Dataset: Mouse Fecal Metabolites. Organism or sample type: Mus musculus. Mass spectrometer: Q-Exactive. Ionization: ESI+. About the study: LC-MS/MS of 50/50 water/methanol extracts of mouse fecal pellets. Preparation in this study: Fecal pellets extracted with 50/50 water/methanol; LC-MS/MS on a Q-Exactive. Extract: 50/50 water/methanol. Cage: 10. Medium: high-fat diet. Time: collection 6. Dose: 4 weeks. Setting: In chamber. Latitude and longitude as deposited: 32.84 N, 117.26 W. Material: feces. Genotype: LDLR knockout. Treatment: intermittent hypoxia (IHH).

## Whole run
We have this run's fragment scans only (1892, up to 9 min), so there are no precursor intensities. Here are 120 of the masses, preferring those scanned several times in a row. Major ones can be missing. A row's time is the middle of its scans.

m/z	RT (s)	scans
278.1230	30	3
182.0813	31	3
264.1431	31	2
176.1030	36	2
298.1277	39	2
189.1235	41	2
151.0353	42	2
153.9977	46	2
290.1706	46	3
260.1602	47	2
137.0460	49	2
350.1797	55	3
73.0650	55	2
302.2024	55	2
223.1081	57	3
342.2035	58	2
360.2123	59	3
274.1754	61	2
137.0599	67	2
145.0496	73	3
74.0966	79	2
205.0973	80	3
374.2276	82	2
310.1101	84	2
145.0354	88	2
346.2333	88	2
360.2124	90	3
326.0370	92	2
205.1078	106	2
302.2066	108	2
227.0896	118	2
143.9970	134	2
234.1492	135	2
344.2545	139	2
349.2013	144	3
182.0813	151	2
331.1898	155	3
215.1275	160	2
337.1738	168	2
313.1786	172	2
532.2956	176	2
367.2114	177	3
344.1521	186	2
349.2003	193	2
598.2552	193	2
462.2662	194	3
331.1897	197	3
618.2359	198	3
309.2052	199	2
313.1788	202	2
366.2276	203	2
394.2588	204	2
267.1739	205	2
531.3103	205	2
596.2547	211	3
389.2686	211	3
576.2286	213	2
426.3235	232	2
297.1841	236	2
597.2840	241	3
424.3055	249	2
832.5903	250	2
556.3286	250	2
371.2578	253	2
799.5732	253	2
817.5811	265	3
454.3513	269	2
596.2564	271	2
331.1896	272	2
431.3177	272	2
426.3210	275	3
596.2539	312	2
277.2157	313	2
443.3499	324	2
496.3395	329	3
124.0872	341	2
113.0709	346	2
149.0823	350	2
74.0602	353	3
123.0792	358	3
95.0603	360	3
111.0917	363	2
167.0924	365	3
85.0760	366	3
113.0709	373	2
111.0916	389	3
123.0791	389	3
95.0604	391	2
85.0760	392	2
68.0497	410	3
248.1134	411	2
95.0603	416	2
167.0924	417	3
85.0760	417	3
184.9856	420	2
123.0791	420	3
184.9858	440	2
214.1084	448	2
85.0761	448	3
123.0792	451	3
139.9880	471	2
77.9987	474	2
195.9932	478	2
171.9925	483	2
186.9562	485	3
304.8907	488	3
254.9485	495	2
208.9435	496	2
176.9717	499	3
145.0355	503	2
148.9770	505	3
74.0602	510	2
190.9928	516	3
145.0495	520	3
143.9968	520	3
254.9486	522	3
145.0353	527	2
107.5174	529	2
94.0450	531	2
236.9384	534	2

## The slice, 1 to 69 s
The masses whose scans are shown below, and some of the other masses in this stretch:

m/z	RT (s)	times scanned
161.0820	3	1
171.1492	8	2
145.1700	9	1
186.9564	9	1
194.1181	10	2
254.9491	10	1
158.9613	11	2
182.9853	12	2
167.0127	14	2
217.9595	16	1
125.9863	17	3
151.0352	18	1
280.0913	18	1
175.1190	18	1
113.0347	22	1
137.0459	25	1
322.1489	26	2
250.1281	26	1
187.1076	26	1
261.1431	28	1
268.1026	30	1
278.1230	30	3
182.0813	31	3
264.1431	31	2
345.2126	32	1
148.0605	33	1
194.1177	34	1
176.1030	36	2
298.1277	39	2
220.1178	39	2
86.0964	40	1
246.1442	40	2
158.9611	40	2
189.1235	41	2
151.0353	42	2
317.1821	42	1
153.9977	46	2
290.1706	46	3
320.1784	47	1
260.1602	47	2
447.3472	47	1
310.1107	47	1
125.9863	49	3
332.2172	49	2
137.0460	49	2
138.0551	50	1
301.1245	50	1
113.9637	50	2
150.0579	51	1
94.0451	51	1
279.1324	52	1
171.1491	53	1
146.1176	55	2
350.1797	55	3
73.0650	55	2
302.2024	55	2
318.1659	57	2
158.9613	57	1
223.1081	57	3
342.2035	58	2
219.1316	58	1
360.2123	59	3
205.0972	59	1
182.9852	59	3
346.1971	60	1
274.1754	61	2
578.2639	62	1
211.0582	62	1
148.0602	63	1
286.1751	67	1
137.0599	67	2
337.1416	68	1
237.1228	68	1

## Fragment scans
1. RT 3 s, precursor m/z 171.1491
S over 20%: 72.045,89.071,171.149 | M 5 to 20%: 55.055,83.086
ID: C9H19N2O+; most likely C9H18N2O as [M+H]+. No structure assigned. Confidence 0.89.
Possible structures for C9H18N2O [M+H]+ (probability):
  3-Cyclohexyl-1,1-dimethylurea, CN(C)C(=O)NC1CCCCC1: 0.14
  not listed: 0.86
Peak formulas, by exact mass:
  55.055 C4H7+ (loss of C5H12N2O)
  72.045 C3H6NO+ (loss of C6H13N)
  83.086 C6H11+ (loss of C3H8N2O)
  89.071 C3H9N2O+ (loss of C6H10)
  171.149 C9H19N2O+ precursor

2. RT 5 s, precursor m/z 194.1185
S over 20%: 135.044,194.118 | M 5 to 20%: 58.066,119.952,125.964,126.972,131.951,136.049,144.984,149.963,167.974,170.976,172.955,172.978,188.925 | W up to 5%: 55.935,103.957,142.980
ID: Ion formula C11H16NO2+; adduct and structure open. This scan alone may not settle the call.

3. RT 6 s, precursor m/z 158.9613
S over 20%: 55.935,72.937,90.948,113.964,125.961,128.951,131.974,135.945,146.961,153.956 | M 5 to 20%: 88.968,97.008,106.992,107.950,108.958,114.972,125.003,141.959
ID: Likely salt cluster ion. Confidence 0.80.

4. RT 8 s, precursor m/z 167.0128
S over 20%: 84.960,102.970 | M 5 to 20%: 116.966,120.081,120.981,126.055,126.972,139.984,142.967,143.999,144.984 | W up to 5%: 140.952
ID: Likely inorganic or metal-containing ion. Confidence 0.80.

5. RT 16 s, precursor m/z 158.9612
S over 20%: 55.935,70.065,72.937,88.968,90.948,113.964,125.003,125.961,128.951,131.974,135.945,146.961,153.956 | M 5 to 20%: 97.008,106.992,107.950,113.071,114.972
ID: Likely inorganic or metal-containing ion. Confidence 0.80.

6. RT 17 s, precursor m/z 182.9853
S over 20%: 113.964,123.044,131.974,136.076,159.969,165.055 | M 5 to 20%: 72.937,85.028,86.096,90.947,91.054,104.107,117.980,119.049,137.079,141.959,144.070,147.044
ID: Probably not a sample metabolite as such: iron adduct ion, FeC5H7N2O2+. Confidence 0.77.

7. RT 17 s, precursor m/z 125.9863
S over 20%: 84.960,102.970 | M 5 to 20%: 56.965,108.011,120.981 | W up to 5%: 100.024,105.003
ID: Probably not a sample metabolite as such: calcium adduct ion, CaC3H4NO2+. Confidence 0.65.

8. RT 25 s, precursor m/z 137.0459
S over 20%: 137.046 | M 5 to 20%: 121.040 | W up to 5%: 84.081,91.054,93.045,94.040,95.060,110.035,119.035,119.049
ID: C5H5N4O+; most likely C5H4N4O as [M+H]+. No structure assigned.

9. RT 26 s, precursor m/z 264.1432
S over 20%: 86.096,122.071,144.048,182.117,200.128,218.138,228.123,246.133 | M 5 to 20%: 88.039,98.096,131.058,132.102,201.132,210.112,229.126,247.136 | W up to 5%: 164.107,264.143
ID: C11H22NO6+; most likely C11H21NO6 as [M+H]+. No structure assigned. Confidence 0.98. Likely class: Carboxylic acids and derivatives.
Possible structures for C11H21NO6 [M+H]+ (probability):
  CC(C)CC(NCC(=O)C(O)C(O)CO)C(=O)O: 0.19
  CC(C)CC(NCC1(O)OCC(O)C1O)C(=O)O (in silico): 0.06
  not listed: 0.75
Peak formulas, by exact mass:
  86.096 C5H12N+ (loss of C6H10O6)
  88.039 C3H6NO2+ (loss of C8H16O4)
  98.096 C6H12N+ (loss of C5H10O6)
  132.102 C6H14NO2+ (loss of C5H8O4)
  164.107 C10H14NO+
  182.117 C10H16NO2+
  200.128 C10H18NO3+ (loss of CH2O2 + H2O)
  210.112 C11H16NO3+ (loss of 3 H2O)
  218.138 C10H20NO4+ (loss of CH2O2)
  228.123 C11H18NO4+ (loss of 2 H2O)
  246.133 C11H20NO5+ (loss of H2O)
  264.143 C11H22NO6+ precursor

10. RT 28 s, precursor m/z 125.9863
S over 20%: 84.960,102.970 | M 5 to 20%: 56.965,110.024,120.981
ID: Probably not a sample metabolite as such: calcium adduct ion, CaC3H4NO2+. Confidence 0.65.

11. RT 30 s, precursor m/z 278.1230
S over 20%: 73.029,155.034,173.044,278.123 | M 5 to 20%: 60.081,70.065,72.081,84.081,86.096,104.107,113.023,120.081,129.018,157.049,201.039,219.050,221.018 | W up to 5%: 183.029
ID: Ion formula probably C11H20NO7+. Confidence 0.53.
Peak formulas, by exact mass:
  60.081 C3H10N+
  70.065 C4H8N+
  72.081 C4H10N+
  73.029 C3H5O2+
  84.081 C5H10N+ (loss of C6H10O7)
  86.096 C5H12N+ (loss of C6H8O7)
  104.107 C5H14NO+ (loss of C6H6O6)
  113.023 C5H5O3+ (loss of C6H15NO4)
  120.081 C8H10N+
  129.018 C5H5O4+ (loss of C6H15NO3)
  157.049 C7H9O4+ (loss of C4H11NO3)
  173.044 C7H9O5+ (loss of C4H11NO2)
  183.029 C8H7O5+
  201.039 C8H9O6+
  219.050 C8H11O7+ (loss of C3H9N)
  278.123 C11H20NO7+ precursor

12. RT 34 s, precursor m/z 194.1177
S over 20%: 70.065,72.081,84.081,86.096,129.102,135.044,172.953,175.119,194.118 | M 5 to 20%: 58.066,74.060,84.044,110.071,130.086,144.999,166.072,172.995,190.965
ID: C11H16NO2+; most likely C11H15NO2 as [M+H]+. No structure assigned. Confidence 0.80.
Peak formulas, by exact mass:
  58.066 C3H8N+ (loss of C8H8O2)
  70.065 C4H8N+ (loss of C7H8O2)
  72.081 C4H10N+ (loss of C7H6O2)
  74.060 C3H8NO+ (loss of C8H8O)
  84.044 C4H6NO+ (loss of C7H10O)
  84.081 C5H10N+ (loss of C6H6O2)
  86.096 C5H12N+ (loss of C6H4O2)
  130.086 C6H12NO2+ (loss of C5H4)
  135.044 C8H7O2+ (loss of C3H9N)
  194.118 C11H16NO2+ precursor

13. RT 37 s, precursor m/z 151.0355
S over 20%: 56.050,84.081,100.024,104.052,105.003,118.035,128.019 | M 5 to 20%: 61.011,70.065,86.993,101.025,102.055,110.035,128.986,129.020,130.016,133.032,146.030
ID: Probably not a sample metabolite as such: magnesium adduct ion, MgC5H7N2O2+. This scan alone may not settle the call. Confidence 0.76.

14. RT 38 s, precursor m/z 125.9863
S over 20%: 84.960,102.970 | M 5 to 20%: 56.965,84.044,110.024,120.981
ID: Probably not a sample metabolite as such: calcium adduct ion, CaC3H4NO2+. Confidence 0.65.

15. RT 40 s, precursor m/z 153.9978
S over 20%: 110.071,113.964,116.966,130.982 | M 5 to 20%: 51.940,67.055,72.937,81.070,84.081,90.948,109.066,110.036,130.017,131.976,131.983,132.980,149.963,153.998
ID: Likely inorganic or metal-containing ion. Confidence 0.80.

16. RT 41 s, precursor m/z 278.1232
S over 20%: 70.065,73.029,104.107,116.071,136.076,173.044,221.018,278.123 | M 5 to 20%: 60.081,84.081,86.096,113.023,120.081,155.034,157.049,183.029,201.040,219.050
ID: Ion formula probably C11H20NO7+. Confidence 0.86.
Peak formulas, by exact mass:
  60.081 C3H10N+
  70.065 C4H8N+
  73.029 C3H5O2+
  84.081 C5H10N+ (loss of C6H10O7)
  86.096 C5H12N+ (loss of C6H8O7)
  104.107 C5H14NO+ (loss of C6H6O6)
  113.023 C5H5O3+ (loss of C6H15NO4)
  116.071 C5H10NO2+ (loss of C6H10O5)
  120.081 C8H10N+
  136.076 C8H10NO+
  157.049 C7H9O4+ (loss of C4H11NO3)
  173.044 C7H9O5+ (loss of C4H11NO2)
  183.029 C8H7O5+
  201.040 C8H9O6+
  219.050 C8H11O7+ (loss of C3H9N)
  278.123 C11H20NO7+ precursor

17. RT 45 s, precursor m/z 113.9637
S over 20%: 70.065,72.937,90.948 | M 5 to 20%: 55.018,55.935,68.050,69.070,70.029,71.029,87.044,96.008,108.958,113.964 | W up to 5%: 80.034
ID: Probably not a sample metabolite as such: iron adduct ion, FeC2H4NO+. Confidence 0.97.

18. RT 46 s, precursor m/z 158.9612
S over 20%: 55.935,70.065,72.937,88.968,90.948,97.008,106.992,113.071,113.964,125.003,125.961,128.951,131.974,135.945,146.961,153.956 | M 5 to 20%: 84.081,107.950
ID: Likely inorganic or metal-containing ion. Confidence 0.80.

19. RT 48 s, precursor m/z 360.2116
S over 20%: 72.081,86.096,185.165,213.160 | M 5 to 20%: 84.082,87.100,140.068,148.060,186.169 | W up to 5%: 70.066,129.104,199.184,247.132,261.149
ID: [M+H]+ of C16H29N3O6; a weak lead is Leu-Val-Glu, CC(C)CC(N)C(=O)NC(C(=O)NC(CCC(=O)O)C(=O)O)C(C)C or something close to it. Confidence 0.51.
Possible structures for C16H29N3O6 [M+H]+ (probability):
  Leu-Val-Glu, CC(C)CC(N)C(=O)NC(C(=O)NC(CCC(=O)O)C(=O)O)C(C)C: 0.08
  Val-Leu-Glu, CC(C)CC(NC(=O)C(N)C(C)C)C(=O)NC(CCC(=O)O)C(=O)O: 0.06
  not listed: 0.86
Peak formulas, by exact mass:
  70.066 C4H8N+
  72.081 C4H10N+
  84.082 C5H10N+
  86.096 C5H12N+
  148.060 C5H10NO4+
  185.165 C10H21N2O+ (loss of C6H9NO5)
  213.160 C11H21N2O2+ (loss of C5H9NO4)
  247.132 C15H19O3+

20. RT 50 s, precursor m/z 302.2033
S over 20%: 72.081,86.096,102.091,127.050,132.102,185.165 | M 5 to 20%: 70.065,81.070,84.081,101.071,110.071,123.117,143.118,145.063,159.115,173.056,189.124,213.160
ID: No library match. No formula scored well. Small ions: 101.071 C4H9N2O+, 86.096 C5H12N+, 84.081 C5H10N+, 81.070 C6H9+, 72.081 C4H10N+, 70.065 C4H8N+. Possible markers: 86.096 (leucine or isoleucine immonium).

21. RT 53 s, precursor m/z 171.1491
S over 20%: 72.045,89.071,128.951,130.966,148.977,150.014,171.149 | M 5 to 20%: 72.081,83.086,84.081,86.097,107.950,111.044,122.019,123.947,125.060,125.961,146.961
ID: [M+H]+ of C9H18N2O; a weak lead is 3-Cyclohexyl-1,1-dimethylurea, CN(C)C(=O)NC1CCCCC1 or something close to it.

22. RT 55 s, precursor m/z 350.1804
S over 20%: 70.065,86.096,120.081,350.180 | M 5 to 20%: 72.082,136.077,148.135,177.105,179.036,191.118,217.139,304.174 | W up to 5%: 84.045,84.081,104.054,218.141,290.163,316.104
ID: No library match. No formula scored well. Neutral losses: CH2O2 to 304.174. Small ions: 120.081 C8H10N+, 86.096 C5H12N+, 84.081 C5H10N+, 84.045 C4H6NO+, 72.082 C4H10N+, 70.065 C4H8N+. Possible markers: 120.081 (phenylalanine immonium), 86.096 (leucine or isoleucine immonium), 70.065 (proline immonium).

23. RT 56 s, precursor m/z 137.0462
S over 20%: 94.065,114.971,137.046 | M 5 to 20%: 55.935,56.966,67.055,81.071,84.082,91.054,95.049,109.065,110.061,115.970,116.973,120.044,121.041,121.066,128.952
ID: C5H5N4O+; most likely C5H4N4O as [M+H]+. No structure assigned.

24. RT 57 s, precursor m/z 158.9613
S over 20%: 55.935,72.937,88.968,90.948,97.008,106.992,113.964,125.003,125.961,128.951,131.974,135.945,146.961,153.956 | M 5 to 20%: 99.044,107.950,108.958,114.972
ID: Likely inorganic or metal-containing ion. Confidence 0.80.

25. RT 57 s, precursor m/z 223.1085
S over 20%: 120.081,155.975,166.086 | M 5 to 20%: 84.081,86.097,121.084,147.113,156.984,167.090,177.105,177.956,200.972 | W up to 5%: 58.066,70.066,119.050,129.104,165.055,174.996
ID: [M+H]+ of C11H14N2O3; probably Glycyl-phenylalanine, NCC(=O)NC(Cc1ccccc1)C(=O)O or a near isomer. Confidence 0.85.
Peak formulas, by exact mass:
  58.066 C3H8N+ (loss of C8H7NO3)
  70.066 C4H8N+ (loss of C7H7NO3)
  84.081 C5H10N+ (loss of C6H5NO3)
  86.097 C5H12N+ (loss of C6H3NO3)
  120.081 C8H10N+ (loss of C3H5NO3)
  165.055 C9H9O3+ (loss of C2H6N2)
  166.086 C9H12NO2+ (loss of C2H3NO)

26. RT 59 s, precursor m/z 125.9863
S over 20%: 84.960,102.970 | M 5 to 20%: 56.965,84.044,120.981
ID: Probably not a sample metabolite as such: calcium adduct ion, CaC3H4NO2+. Confidence 0.65.

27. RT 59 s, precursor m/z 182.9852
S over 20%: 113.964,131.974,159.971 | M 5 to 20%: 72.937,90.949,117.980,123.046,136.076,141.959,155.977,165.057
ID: Likely inorganic or metal-containing ion. Confidence 0.80.

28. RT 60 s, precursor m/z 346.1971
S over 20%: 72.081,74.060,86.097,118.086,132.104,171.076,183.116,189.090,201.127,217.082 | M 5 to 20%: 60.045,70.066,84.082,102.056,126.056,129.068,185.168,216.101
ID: C15H28N3O6+; most likely C15H27N3O6 as [M+H]+. No structure assigned. This scan alone may not settle the call. Confidence 0.81.
Peak formulas, by exact mass:
  60.045 C2H6NO+
  70.066 C4H8N+
  72.081 C4H10N+
  74.060 C3H8NO+
  84.082 C5H10N+
  86.097 C5H12N+
  102.056 C4H8NO2+
  118.086 C5H12NO2+
  171.076 C7H11N2O3+ (loss of C8H17NO3)
  183.116 C14H15+
  201.127 C14H17O+
  216.101 C13H14NO2+
  217.082 C8H13N2O5+ (loss of C7H15NO)

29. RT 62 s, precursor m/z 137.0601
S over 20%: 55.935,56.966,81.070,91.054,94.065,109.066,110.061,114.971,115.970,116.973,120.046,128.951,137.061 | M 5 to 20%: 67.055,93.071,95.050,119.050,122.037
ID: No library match. No formula scored well. Neutral losses: CO to 109.066, C2H2O to 95.050, CO2 to 93.071, CH2O2 to 91.054. Small ions: 95.050 C6H7O+, 93.071 C7H9+, 91.054 C7H7+, 81.070 C6H9+, 67.055 C5H7+. Possible markers: 91.054 (benzyl or tropylium).

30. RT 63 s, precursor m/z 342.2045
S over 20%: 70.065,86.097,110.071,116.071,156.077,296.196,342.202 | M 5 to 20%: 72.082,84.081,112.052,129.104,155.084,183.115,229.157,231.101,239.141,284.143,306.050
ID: Ion formula probably C16H28N3O5+. Confidence 0.78.
Peak formulas, by exact mass:
  70.065 C4H8N+
  72.082 C4H10N+
  84.081 C5H10N+
  86.097 C5H12N+
  110.071 C5H8N3+
  116.071 C5H10NO2+
  156.077 C6H10N3O2+ (loss of C10H18O3)
  229.157 C14H19N3+•
  231.101 C14H15O3+
  296.196 C15H26N3O3+ (loss of CH2O2)
  342.202 C16H28N3O5+ precursor

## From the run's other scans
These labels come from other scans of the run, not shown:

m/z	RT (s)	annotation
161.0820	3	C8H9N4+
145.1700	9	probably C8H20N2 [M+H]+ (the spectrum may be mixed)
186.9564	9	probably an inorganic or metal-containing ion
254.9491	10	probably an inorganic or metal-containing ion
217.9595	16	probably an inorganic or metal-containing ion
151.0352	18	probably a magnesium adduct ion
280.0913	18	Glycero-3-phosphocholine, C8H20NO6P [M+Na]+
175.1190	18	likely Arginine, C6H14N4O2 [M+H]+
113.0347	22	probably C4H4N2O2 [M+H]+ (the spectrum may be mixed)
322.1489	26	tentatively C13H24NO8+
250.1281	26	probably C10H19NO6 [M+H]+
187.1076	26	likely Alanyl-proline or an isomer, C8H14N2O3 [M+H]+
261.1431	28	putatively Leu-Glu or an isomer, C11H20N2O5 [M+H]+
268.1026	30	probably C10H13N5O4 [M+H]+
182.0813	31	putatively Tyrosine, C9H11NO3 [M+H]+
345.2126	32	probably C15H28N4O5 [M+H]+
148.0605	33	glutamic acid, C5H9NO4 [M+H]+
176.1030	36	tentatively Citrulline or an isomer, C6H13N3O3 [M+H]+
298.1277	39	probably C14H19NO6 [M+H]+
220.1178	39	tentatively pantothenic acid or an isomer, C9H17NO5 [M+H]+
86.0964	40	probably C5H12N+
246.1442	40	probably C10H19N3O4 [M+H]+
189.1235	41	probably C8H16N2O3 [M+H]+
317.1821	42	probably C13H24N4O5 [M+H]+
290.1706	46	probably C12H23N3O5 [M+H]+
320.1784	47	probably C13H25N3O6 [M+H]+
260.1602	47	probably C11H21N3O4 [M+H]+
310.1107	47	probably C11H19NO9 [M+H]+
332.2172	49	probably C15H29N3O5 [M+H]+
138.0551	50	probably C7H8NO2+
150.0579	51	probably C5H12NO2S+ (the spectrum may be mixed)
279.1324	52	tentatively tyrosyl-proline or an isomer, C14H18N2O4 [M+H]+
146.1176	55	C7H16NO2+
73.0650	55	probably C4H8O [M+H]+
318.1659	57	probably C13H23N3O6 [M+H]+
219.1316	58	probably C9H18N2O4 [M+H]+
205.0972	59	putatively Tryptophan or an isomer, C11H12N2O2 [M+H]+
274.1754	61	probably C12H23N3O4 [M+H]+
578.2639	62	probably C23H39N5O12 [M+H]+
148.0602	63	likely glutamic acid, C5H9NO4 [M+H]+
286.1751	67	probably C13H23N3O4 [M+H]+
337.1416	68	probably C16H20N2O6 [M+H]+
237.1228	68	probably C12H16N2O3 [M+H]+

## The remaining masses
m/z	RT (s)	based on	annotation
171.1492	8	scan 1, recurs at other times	probably C9H18N2O [M+H]+ (perhaps background, or a peak's tail)
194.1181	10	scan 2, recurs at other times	probably C11H16NO2+ (perhaps background, or a peak's tail)
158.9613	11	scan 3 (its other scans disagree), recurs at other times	probably a salt cluster ion (perhaps background, or a peak's tail)
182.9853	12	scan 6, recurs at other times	probably an iron adduct ion (perhaps background, or a peak's tail)
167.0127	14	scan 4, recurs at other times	probably an inorganic or metal-containing ion (perhaps background, or a peak's tail)
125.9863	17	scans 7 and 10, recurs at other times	probably a calcium adduct ion (perhaps background, or a peak's tail)
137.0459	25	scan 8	probably C5H4N4O [M+H]+
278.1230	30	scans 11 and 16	tentatively C11H20NO7+
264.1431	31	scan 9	probably C11H21NO6 [M+H]+
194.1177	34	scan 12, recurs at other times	probably C11H15NO2 [M+H]+ (perhaps background, or a peak's tail)
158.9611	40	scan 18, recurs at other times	probably an inorganic or metal-containing ion (perhaps background, or a peak's tail)
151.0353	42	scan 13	probably a magnesium adduct ion
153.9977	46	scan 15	probably an inorganic or metal-containing ion
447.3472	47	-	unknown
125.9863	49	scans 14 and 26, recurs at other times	probably a calcium adduct ion (perhaps background, or a peak's tail)
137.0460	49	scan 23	probably C5H4N4O [M+H]+
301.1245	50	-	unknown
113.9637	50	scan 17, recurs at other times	probably an iron adduct ion (perhaps background, or a peak's tail)
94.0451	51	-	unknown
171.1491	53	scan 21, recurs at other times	tentatively 3-Cyclohexyl-1,1-dimethylurea or an isomer, C9H18N2O [M+H]+ (perhaps background, or a peak's tail)
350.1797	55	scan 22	unknown
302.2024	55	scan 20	unknown
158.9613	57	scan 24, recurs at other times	probably an inorganic or metal-containing ion (perhaps background, or a peak's tail)
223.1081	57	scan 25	likely Glycyl-phenylalanine or an isomer, C11H14N2O3 [M+H]+
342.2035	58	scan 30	tentatively C16H28N3O5+
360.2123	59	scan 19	tentatively Leu-Val-Glu or an isomer, C16H29N3O6 [M+H]+
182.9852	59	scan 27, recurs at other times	probably an inorganic or metal-containing ion (perhaps background, or a peak's tail)
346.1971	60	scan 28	probably C15H27N3O6 [M+H]+
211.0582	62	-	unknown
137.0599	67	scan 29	unknown